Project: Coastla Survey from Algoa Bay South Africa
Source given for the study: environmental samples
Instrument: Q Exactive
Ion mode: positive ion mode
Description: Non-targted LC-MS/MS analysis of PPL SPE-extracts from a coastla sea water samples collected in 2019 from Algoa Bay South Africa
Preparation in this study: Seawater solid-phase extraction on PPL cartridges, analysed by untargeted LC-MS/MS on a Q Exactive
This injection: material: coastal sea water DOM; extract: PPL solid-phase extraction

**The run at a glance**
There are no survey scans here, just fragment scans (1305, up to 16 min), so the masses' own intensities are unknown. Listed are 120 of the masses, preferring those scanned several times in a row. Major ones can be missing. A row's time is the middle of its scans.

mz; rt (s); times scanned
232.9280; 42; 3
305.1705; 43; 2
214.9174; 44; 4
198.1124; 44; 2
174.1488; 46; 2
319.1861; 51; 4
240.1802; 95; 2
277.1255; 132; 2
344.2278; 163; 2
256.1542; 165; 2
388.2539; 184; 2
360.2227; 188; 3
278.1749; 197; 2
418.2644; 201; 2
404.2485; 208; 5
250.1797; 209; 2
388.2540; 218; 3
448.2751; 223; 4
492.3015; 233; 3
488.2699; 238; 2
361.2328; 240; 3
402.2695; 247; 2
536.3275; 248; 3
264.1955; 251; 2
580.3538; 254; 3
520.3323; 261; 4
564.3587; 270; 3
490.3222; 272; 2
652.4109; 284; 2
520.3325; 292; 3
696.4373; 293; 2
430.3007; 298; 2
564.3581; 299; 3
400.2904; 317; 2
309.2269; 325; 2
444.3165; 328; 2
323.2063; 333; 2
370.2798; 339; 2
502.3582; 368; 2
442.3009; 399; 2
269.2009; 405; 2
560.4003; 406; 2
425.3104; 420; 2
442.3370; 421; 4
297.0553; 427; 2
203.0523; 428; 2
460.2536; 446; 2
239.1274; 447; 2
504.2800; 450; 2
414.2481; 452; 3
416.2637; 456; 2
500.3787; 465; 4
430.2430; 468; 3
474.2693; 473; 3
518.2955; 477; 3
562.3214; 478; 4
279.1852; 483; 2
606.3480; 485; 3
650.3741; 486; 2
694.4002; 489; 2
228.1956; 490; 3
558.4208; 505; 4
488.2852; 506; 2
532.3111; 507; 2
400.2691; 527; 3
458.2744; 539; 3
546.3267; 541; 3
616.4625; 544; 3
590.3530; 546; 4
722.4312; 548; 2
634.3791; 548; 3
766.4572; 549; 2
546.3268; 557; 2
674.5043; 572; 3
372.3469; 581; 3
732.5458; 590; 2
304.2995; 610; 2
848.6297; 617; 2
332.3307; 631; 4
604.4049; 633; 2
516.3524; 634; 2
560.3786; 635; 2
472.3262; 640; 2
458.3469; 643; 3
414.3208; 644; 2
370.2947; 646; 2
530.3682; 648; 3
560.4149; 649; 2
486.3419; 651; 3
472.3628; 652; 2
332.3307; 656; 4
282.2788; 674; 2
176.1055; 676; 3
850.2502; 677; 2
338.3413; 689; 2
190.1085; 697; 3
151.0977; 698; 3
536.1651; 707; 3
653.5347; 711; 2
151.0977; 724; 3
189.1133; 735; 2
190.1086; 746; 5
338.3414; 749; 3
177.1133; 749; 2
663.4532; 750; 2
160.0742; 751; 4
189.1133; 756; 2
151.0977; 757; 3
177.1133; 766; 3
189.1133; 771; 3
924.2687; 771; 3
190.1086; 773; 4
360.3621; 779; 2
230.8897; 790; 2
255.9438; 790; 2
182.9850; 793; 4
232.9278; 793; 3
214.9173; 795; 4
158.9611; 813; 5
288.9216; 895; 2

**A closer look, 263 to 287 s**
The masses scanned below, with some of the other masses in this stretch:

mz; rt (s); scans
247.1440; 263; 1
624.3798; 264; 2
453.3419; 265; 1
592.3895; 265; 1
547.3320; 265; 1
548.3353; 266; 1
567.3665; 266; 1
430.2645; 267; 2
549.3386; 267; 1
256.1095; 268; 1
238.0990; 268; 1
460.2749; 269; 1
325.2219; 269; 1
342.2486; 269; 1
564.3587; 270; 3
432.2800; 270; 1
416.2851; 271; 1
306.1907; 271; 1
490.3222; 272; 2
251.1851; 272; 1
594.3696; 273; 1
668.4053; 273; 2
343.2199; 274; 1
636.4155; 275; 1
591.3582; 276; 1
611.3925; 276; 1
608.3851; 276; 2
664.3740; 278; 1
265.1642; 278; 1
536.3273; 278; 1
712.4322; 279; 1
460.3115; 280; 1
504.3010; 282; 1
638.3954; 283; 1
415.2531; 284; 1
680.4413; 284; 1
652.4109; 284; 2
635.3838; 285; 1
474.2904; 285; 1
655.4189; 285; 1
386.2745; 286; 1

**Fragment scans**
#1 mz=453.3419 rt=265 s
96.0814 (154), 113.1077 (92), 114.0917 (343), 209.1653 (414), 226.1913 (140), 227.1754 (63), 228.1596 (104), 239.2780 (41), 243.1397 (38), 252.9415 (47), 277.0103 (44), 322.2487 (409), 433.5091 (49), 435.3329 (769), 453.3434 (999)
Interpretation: Ion formula C24H45N4O4+; adduct and structure open. Likely class: Lactams.
Peak assignments:
96.0814 C6H10N+
113.1077 C6H13N2+
114.0917 C6H12NO+
209.1653 C12H21N2O+
226.1913 C12H24N3O+
227.1754 C12H23N2O2+
228.1596 C12H22NO3+
322.2487 C18H32N3O2+
435.3329 C24H43N4O3+
453.3434 C24H45N4O4+ precursor

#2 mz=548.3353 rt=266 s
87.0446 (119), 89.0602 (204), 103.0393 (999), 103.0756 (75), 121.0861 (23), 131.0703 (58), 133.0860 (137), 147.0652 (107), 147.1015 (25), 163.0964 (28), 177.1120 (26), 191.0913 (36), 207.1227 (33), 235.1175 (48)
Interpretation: [M+H]+ of C24H50O13, probably dodecaethylene glycol, OCCOCCOCCOCCOCCOCCOCCOCCOCCOCCOCCOCCO. Likely class: Organooxygen compounds. The selected precursor is its M+1 isotope peak.

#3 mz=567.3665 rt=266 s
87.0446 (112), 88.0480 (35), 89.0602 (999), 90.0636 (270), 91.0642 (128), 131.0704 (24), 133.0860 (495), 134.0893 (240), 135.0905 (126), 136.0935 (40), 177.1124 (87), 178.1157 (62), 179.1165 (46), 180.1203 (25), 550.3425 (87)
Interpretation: Low-mass fragments fit 89.0602 C4H9O2+, 87.0446 C4H7O2+. Often a marker: 89.0602 (polyethylene glycol unit); isomers are possible.

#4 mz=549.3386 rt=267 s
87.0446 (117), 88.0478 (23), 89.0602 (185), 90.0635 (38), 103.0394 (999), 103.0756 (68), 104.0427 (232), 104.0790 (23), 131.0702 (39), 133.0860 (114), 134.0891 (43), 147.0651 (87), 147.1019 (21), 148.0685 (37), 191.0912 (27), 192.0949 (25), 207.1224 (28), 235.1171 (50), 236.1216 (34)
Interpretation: [M+H]+ of C24H50O13, probably dodecaethylene glycol, OCCOCCOCCOCCOCCOCCOCCOCCOCCOCCOCCOCCO. Likely class: Organooxygen compounds. The selected precursor is its M+2 isotope peak.

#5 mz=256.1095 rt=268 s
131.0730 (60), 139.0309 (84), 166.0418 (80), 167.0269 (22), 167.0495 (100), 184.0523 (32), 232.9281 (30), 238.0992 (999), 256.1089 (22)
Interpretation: [M+H]+ of C13H18ClNO2, probably Radafaxine, CC1NC(C)(C)COC1(O)c1cccc(Cl)c1. Likely class: Organooxygen compounds.
Peak assignments:
139.0309 C8H8Cl+
166.0418 C9H9ClN+
167.0495 C9H10ClN+•
238.0992 C13H17ClNO+
256.1089 C13H19ClNO2+ precursor
Chance of each structure for C13H18ClNO2 [M+H]+:
80% Radafaxine, CC1NC(C)(C)COC1(O)c1cccc(Cl)c1
12% hydroxybupropion, CC(NC(C)(C)CO)C(=O)c1cccc(Cl)c1
8% not listed

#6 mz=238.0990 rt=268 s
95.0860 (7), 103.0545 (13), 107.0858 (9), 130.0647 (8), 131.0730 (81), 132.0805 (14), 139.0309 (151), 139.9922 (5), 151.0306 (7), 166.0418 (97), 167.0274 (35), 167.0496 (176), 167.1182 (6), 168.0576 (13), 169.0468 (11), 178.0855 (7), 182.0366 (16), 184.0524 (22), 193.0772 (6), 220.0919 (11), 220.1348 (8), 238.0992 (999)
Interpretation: Elutes with scan 5, and together they fit one molecule, C13H18ClNO2, as [M+H]+ there and [M+H-H2O]+ here. The ion is then C13H17ClNO+.
Peak assignments:
95.0860 C7H11+
103.0545 C8H7+
107.0858 C8H11+
130.0647 C9H8N+
131.0730 C9H9N+•
132.0805 C9H10N+
139.0309 C8H8Cl+
151.0306 C9H8Cl+
166.0418 C9H9ClN+
167.0496 C9H10ClN+•
168.0576 C9H11ClN+
182.0366 C9H9ClNO+
184.0524 C9H11ClNO+
238.0992 C13H17ClNO+ precursor

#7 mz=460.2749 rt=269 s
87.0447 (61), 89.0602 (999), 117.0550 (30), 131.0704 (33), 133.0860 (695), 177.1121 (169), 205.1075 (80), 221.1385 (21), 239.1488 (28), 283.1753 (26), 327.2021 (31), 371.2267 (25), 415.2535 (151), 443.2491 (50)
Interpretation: C19H42NO11+; most likely C19H38O11 as [M+NH4]+. No structure assigned. Likely class: Carboxylic acids and derivatives.
Peak assignments:
87.0447 C4H7O2+
89.0602 C4H9O2+
177.1121 C8H17O4+
205.1075 C9H17O5+
415.2535 C18H39O10+
443.2491 C19H39O11+
Chance of each structure for C19H38O11 [M+NH4]+:
18% O=COCCOCCOCCOCCOCCOCCOCCOCCOCCO (in silico)
12% O=C(O)CCOCCOCCOCCOCCOCCOCCOCCOCCO
70% not listed

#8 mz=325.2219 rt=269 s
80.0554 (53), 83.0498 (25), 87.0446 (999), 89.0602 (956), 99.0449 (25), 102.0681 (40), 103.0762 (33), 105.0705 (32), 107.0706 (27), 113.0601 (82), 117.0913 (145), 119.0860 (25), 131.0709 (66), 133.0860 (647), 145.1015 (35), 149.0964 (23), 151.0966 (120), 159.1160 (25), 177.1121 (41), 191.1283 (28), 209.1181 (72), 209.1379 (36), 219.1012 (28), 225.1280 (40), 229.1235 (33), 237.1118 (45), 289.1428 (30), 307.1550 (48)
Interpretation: C15H33O7+; most likely C15H32O7 as [M+H]+. No structure assigned. Likely class: Organooxygen compounds.
Peak assignments:
87.0446 C4H7O2+
89.0602 C4H9O2+
113.0601 C6H9O2+
117.0913 C6H13O2+
131.0709 C6H11O3+
151.0966 C6H15O4+
177.1121 C8H17O4+
209.1181 C12H17O3+

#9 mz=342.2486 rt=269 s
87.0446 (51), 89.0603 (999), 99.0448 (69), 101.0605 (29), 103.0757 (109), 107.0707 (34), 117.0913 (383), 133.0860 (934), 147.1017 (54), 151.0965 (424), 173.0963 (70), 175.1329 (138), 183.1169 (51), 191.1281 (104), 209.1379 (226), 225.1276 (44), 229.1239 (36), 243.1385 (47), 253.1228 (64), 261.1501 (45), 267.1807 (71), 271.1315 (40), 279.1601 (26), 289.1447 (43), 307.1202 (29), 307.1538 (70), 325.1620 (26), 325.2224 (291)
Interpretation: Elutes with scan 8, and the two masses fit one molecule, C15H32O7, as [M+H]+ there and [M+NH4]+ here. So this ion is probably C15H36NO7+.
Peak assignments:
87.0446 C4H7O2+
89.0603 C4H9O2+
99.0448 C5H7O2+
103.0757 C5H11O2+
117.0913 C6H13O2+
147.1017 C7H15O3+
151.0965 C6H15O4+
173.0963 C12H13O+
175.1329 C9H19O3+
183.1169 C14H15+
209.1379 C9H21O5+
267.1807 C12H27O6+
325.2224 C15H33O7+
Chance of each structure for C15H32O7 [M+NH4]+:
6% OCCCOCCCOCCCOCCOCCOCCO (in silico)
4% CC(O)COC(C)COC(C)COCCOCCOCCO (in silico)
4% CC(CO)OCC(C)OCC(C)OCCOCCOCCO (in silico)
86% not listed

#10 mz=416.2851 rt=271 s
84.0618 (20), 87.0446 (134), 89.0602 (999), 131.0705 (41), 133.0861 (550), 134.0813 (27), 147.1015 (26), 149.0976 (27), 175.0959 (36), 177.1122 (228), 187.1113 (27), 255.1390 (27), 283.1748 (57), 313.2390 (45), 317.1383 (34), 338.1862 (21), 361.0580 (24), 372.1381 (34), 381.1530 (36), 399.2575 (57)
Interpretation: C18H42NO9+; most likely C18H38O9 as [M+NH4]+. No structure assigned. Likely class: Organooxygen compounds.
Peak assignments:
87.0446 C4H7O2+
89.0602 C4H9O2+
131.0705 C6H11O3+
177.1122 C8H17O4+
Chance of each structure for C18H38O9 [M+NH4]+:
41% 3,6,9,12,15,18,21,24-octaoxahexacosan-1-ol, CCOCCOCCOCCOCCOCCOCCOCCOCCO
59% not listed

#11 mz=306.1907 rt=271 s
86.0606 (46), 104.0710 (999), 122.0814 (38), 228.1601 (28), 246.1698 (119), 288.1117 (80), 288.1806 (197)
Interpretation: C14H28NO6+; most likely C14H27NO6 as [M+H]+. No structure assigned. Likely class: Fatty Acyls.
Peak assignments:
86.0606 C4H8NO+
104.0710 C4H10NO2+
246.1698 C12H24NO4+
288.1806 C14H26NO5+
Chance of each structure for C14H27NO6 [M+H]+:
13% 10-[bis(2-hydroxyethyl)amino]oxy-10-oxodecanoic acid, O=C(O)CCCCCCCCC(=O)ON(CCO)CCO
10% O=C(O)CCCCCCCCC(=O)NC(CO)(CO)CO (in silico)
77% not listed

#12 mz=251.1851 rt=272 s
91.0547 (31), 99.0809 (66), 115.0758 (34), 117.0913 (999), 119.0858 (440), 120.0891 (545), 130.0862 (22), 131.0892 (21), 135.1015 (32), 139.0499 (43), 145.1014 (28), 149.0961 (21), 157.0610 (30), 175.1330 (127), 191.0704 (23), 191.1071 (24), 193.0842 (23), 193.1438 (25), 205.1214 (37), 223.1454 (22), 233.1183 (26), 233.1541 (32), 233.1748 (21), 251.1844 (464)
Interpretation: C12H27O5+; most likely C12H26O5 as [M+H]+. No structure assigned. Likely class: Organooxygen compounds.
Peak assignments:
99.0809 C6H11O+
117.0913 C6H13O2+
119.0858 C9H11+
175.1330 C9H19O3+
251.1844 C12H27O5+ precursor
Chance of each structure for C12H26O5 [M+H]+:
16% Tetrapropylene glycol, CC(O)COC(C)COC(C)COC(C)CO
7% 3-[3-[3-(3-hydroxypropoxy)propoxy]propoxy]propan-1-ol, OCCCOCCCOCCCOCCCO
6% CC(O)COC(C)COCC(C)OCC(C)O
4% CC(O)COCC(C)OC(C)COCC(C)O
67% not listed

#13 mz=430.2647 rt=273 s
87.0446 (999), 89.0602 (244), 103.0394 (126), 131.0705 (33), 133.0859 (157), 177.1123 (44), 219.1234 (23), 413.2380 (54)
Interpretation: C18H40NO10+; most likely C18H36O10 as [M+NH4]+. No structure assigned.
Peak assignments:
87.0446 C4H7O2+
89.0602 C4H9O2+
103.0394 C4H7O3+
177.1123 C8H17O4+
413.2380 C18H37O10+
Chance of each structure for C18H36O10 [M+NH4]+:
19% CC(=O)OCCOCCOCCOCCOCCOCCOCCOCCO (in silico)
4% OCCOCCOCCOC=COCCOCCOCCOCCOCCO
77% not listed

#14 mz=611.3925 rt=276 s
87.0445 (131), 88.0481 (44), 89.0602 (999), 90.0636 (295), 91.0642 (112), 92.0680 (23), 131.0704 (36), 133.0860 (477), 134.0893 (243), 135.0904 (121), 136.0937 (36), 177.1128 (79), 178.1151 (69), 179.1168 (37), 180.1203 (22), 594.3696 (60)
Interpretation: Low-mass fragments fit 89.0602 C4H9O2+, 87.0445 C4H7O2+. Often a marker: 89.0602 (polyethylene glycol unit); isomers are possible.

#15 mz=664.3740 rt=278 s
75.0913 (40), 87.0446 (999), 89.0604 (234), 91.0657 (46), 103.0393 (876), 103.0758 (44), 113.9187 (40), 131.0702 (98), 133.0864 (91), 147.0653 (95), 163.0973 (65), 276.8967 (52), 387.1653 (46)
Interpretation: C28H58NO16+; most likely C28H54O16 as [M+NH4]+. No structure assigned. Likely class: Carboxylic acids and derivatives. A better scan would help confirm this.
Peak assignments:
87.0446 C4H7O2+
89.0604 C4H9O2+
103.0393 C4H7O3+
103.0758 C5H11O2+
131.0702 C6H11O3+
147.0653 C6H11O4+
163.0973 C7H15O4+
Chance of each structure for C28H54O16 [M+NH4]+:
19% COC(=O)CCOCCOCCOCCOCCOCCOCCOCCOCCOCCOCCOCCOCC(=O)O
9% CC(=O)OCCOCCOCCOCCOCCOCCOCCOCCOCCOCCOCCOCCOCC(=O)O
7% COC(=O)COCCOCCOCCOCCOCCOCCOCCOCCOCCOCCOCCOCC(=O)OC
65% not listed

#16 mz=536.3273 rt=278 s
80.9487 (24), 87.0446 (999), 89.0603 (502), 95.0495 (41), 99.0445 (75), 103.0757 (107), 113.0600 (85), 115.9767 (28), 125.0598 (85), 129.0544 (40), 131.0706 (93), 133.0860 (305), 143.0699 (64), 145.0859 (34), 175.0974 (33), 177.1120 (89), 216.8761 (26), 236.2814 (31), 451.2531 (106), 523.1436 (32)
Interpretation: C22H50NO13+; most likely C22H46O13 as [M+NH4]+. No structure assigned.
Peak assignments:
87.0446 C4H7O2+
89.0603 C4H9O2+
95.0495 C6H7O+
99.0445 C5H7O2+
103.0757 C5H11O2+
113.0600 C6H9O2+
125.0598 C7H9O2+
129.0544 C6H9O3+
131.0706 C6H11O3+
143.0699 C7H11O3+
177.1120 C8H17O4+

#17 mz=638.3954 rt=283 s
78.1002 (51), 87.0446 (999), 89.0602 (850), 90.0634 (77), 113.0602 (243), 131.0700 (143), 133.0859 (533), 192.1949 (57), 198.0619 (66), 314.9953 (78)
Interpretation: Best ion formula, uncertain: C27H60NO15+.
Peak assignments:
87.0446 C4H7O2+
89.0602 C4H9O2+
113.0602 C6H9O2+
131.0700 C6H11O3+
198.0619 C5H12NO7+

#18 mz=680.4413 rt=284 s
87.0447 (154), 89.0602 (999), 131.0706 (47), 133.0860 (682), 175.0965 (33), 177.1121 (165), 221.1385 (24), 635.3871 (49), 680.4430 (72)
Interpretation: [M+NH4]+ of C30H62O15; a weak lead is OCCOCCOCCOCCOCCOCCOCCCCOCCOCCOCCOCCOCCOCCOCCO or something close to it. Likely class: Organooxygen compounds.
Peak assignments:
87.0447 C4H7O2+
89.0602 C4H9O2+
131.0706 C6H11O3+
177.1121 C8H17O4+
635.3871 C28H59O15+
680.4430 C30H66NO15+ precursor

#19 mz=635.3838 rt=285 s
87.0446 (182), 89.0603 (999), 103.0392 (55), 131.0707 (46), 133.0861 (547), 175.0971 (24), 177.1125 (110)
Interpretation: [M+H]+ of C28H58O15, probably HO-PEG14-OH, OCCOCCOCCOCCOCCOCCOCCOCCOCCOCCOCCOCCOCCOCCO. Likely class: Organooxygen compounds.
Peak assignments:
87.0446 C4H7O2+
89.0603 C4H9O2+
103.0392 C4H7O3+
131.0707 C6H11O3+
177.1125 C8H17O4+
Chance of each structure for C28H58O15 [M+H]+:
83% HO-PEG14-OH, OCCOCCOCCOCCOCCOCCOCCOCCOCCOCCOCCOCCOCCOCCO
17% not listed

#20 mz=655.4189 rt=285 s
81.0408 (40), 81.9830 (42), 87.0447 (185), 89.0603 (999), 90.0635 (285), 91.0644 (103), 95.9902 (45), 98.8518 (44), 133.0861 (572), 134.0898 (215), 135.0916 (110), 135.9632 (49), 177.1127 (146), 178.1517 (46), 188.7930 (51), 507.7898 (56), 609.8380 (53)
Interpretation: Tentative formulas, best first: C39H59O8+ 0.31. Low-mass fragments fit 135.0916 C8H11N2+, 89.0603 C4H9O2+, 87.0447 C4H7O2+. Often a marker: 89.0603 (polyethylene glycol unit); isomers are possible.

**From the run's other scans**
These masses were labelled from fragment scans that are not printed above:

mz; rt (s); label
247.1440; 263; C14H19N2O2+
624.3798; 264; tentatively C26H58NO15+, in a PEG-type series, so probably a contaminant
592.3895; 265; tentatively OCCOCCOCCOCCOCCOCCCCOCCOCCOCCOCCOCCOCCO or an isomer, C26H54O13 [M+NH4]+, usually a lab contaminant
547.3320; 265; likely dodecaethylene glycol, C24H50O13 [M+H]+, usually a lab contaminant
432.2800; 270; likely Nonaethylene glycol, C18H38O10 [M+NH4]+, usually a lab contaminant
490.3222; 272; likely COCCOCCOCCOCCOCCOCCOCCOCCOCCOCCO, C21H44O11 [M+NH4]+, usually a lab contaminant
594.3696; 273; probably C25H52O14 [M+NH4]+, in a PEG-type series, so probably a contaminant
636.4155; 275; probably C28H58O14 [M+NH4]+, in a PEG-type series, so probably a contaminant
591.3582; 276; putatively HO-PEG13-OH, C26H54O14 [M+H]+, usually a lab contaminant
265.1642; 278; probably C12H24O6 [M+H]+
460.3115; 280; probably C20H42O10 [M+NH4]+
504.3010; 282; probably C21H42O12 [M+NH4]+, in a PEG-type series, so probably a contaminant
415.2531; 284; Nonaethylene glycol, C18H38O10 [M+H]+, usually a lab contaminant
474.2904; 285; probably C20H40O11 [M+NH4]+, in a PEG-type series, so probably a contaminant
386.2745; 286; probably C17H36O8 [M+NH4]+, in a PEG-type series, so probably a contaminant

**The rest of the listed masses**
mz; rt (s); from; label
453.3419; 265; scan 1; C24H45N4O4+
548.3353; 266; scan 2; perhaps an isotope peak of C24H51O13+
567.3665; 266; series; likely an ethoxylated polymer, one of a series 44.026 Da apart in neutral mass
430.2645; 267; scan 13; probably C18H36O10 [M+NH4]+, in a PEG-type series, so probably a contaminant
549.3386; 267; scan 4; perhaps an isotope peak of C24H51O13+
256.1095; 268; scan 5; likely Radafaxine, C13H18ClNO2 [M+H]+
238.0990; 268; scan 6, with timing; probably [M+H-H2O]+ of the molecule that gives 256.1095 (likely Radafaxine)
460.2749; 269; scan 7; probably C19H38O11 [M+NH4]+, in a PEG-type series, so probably a contaminant
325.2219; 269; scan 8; probably C15H32O7 [M+H]+
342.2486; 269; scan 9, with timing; probably [M+NH4]+ of the molecule that gives 325.2219 (C15H32O7)
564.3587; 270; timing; probably [M+NH4]+ of the molecule that gives 547.3320 (likely dodecaethylene glycol), usually a lab contaminant
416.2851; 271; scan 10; probably C18H38O9 [M+NH4]+
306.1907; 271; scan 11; probably C14H27NO6 [M+H]+
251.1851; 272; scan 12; probably C12H26O5 [M+H]+
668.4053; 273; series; likely an ethoxylated polymer, one of a series 44.026 Da apart in neutral mass
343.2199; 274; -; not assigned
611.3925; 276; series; likely an ethoxylated polymer, one of a series 44.026 Da apart in neutral mass
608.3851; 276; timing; probably [M+NH4]+ of the molecule that gives 591.3582 (putatively HO-PEG13-OH), usually a lab contaminant
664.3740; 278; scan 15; probably C28H54O16 [M+NH4]+
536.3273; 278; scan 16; probably C22H46O13 [M+NH4]+, in a PEG-type series, so probably a contaminant
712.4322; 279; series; likely an ethoxylated polymer, one of a series 44.026 Da apart in neutral mass
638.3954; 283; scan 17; tentatively C27H60NO15+, in a PEG-type series, so probably a contaminant
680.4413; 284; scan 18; tentatively OCCOCCOCCOCCOCCOCCOCCCCOCCOCCOCCOCCOCCOCCOCCO or an isomer, C30H62O15 [M+NH4]+, usually a lab contaminant
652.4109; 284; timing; probably [M+NH4]+ of the molecule that gives 635.3838 (likely HO-PEG14-OH), usually a lab contaminant
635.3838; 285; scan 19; likely HO-PEG14-OH, C28H58O15 [M+H]+, usually a lab contaminant
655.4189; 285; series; likely an ethoxylated polymer, one of a series 44.026 Da apart in neutral mass

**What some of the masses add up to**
- At 265 s, 2 masses probably come from one molecule, likely dodecaethylene glycol (C24H50O13), usually a lab contaminant: 547.3320 [M+H]+ and 564.3587 [M+NH4]+.
- At 268 s, 2 masses probably come from one molecule, likely Radafaxine (C13H18ClNO2): 256.1095 [M+H]+ and 238.0990 [M+H-H2O]+.
- At 269 s, 2 masses probably come from one molecule, C15H32O7: 325.2219 [M+H]+ and 342.2486 [M+NH4]+.
- At 276 s, 2 masses probably come from one molecule, putatively HO-PEG13-OH (C26H54O14), usually a lab contaminant: 591.3582 [M+H]+ and 608.3851 [M+NH4]+.
- At 285 s, 2 masses probably come from one molecule, likely HO-PEG14-OH (C28H58O15), usually a lab contaminant: 635.3838 [M+H]+ and 652.4109 [M+NH4]+.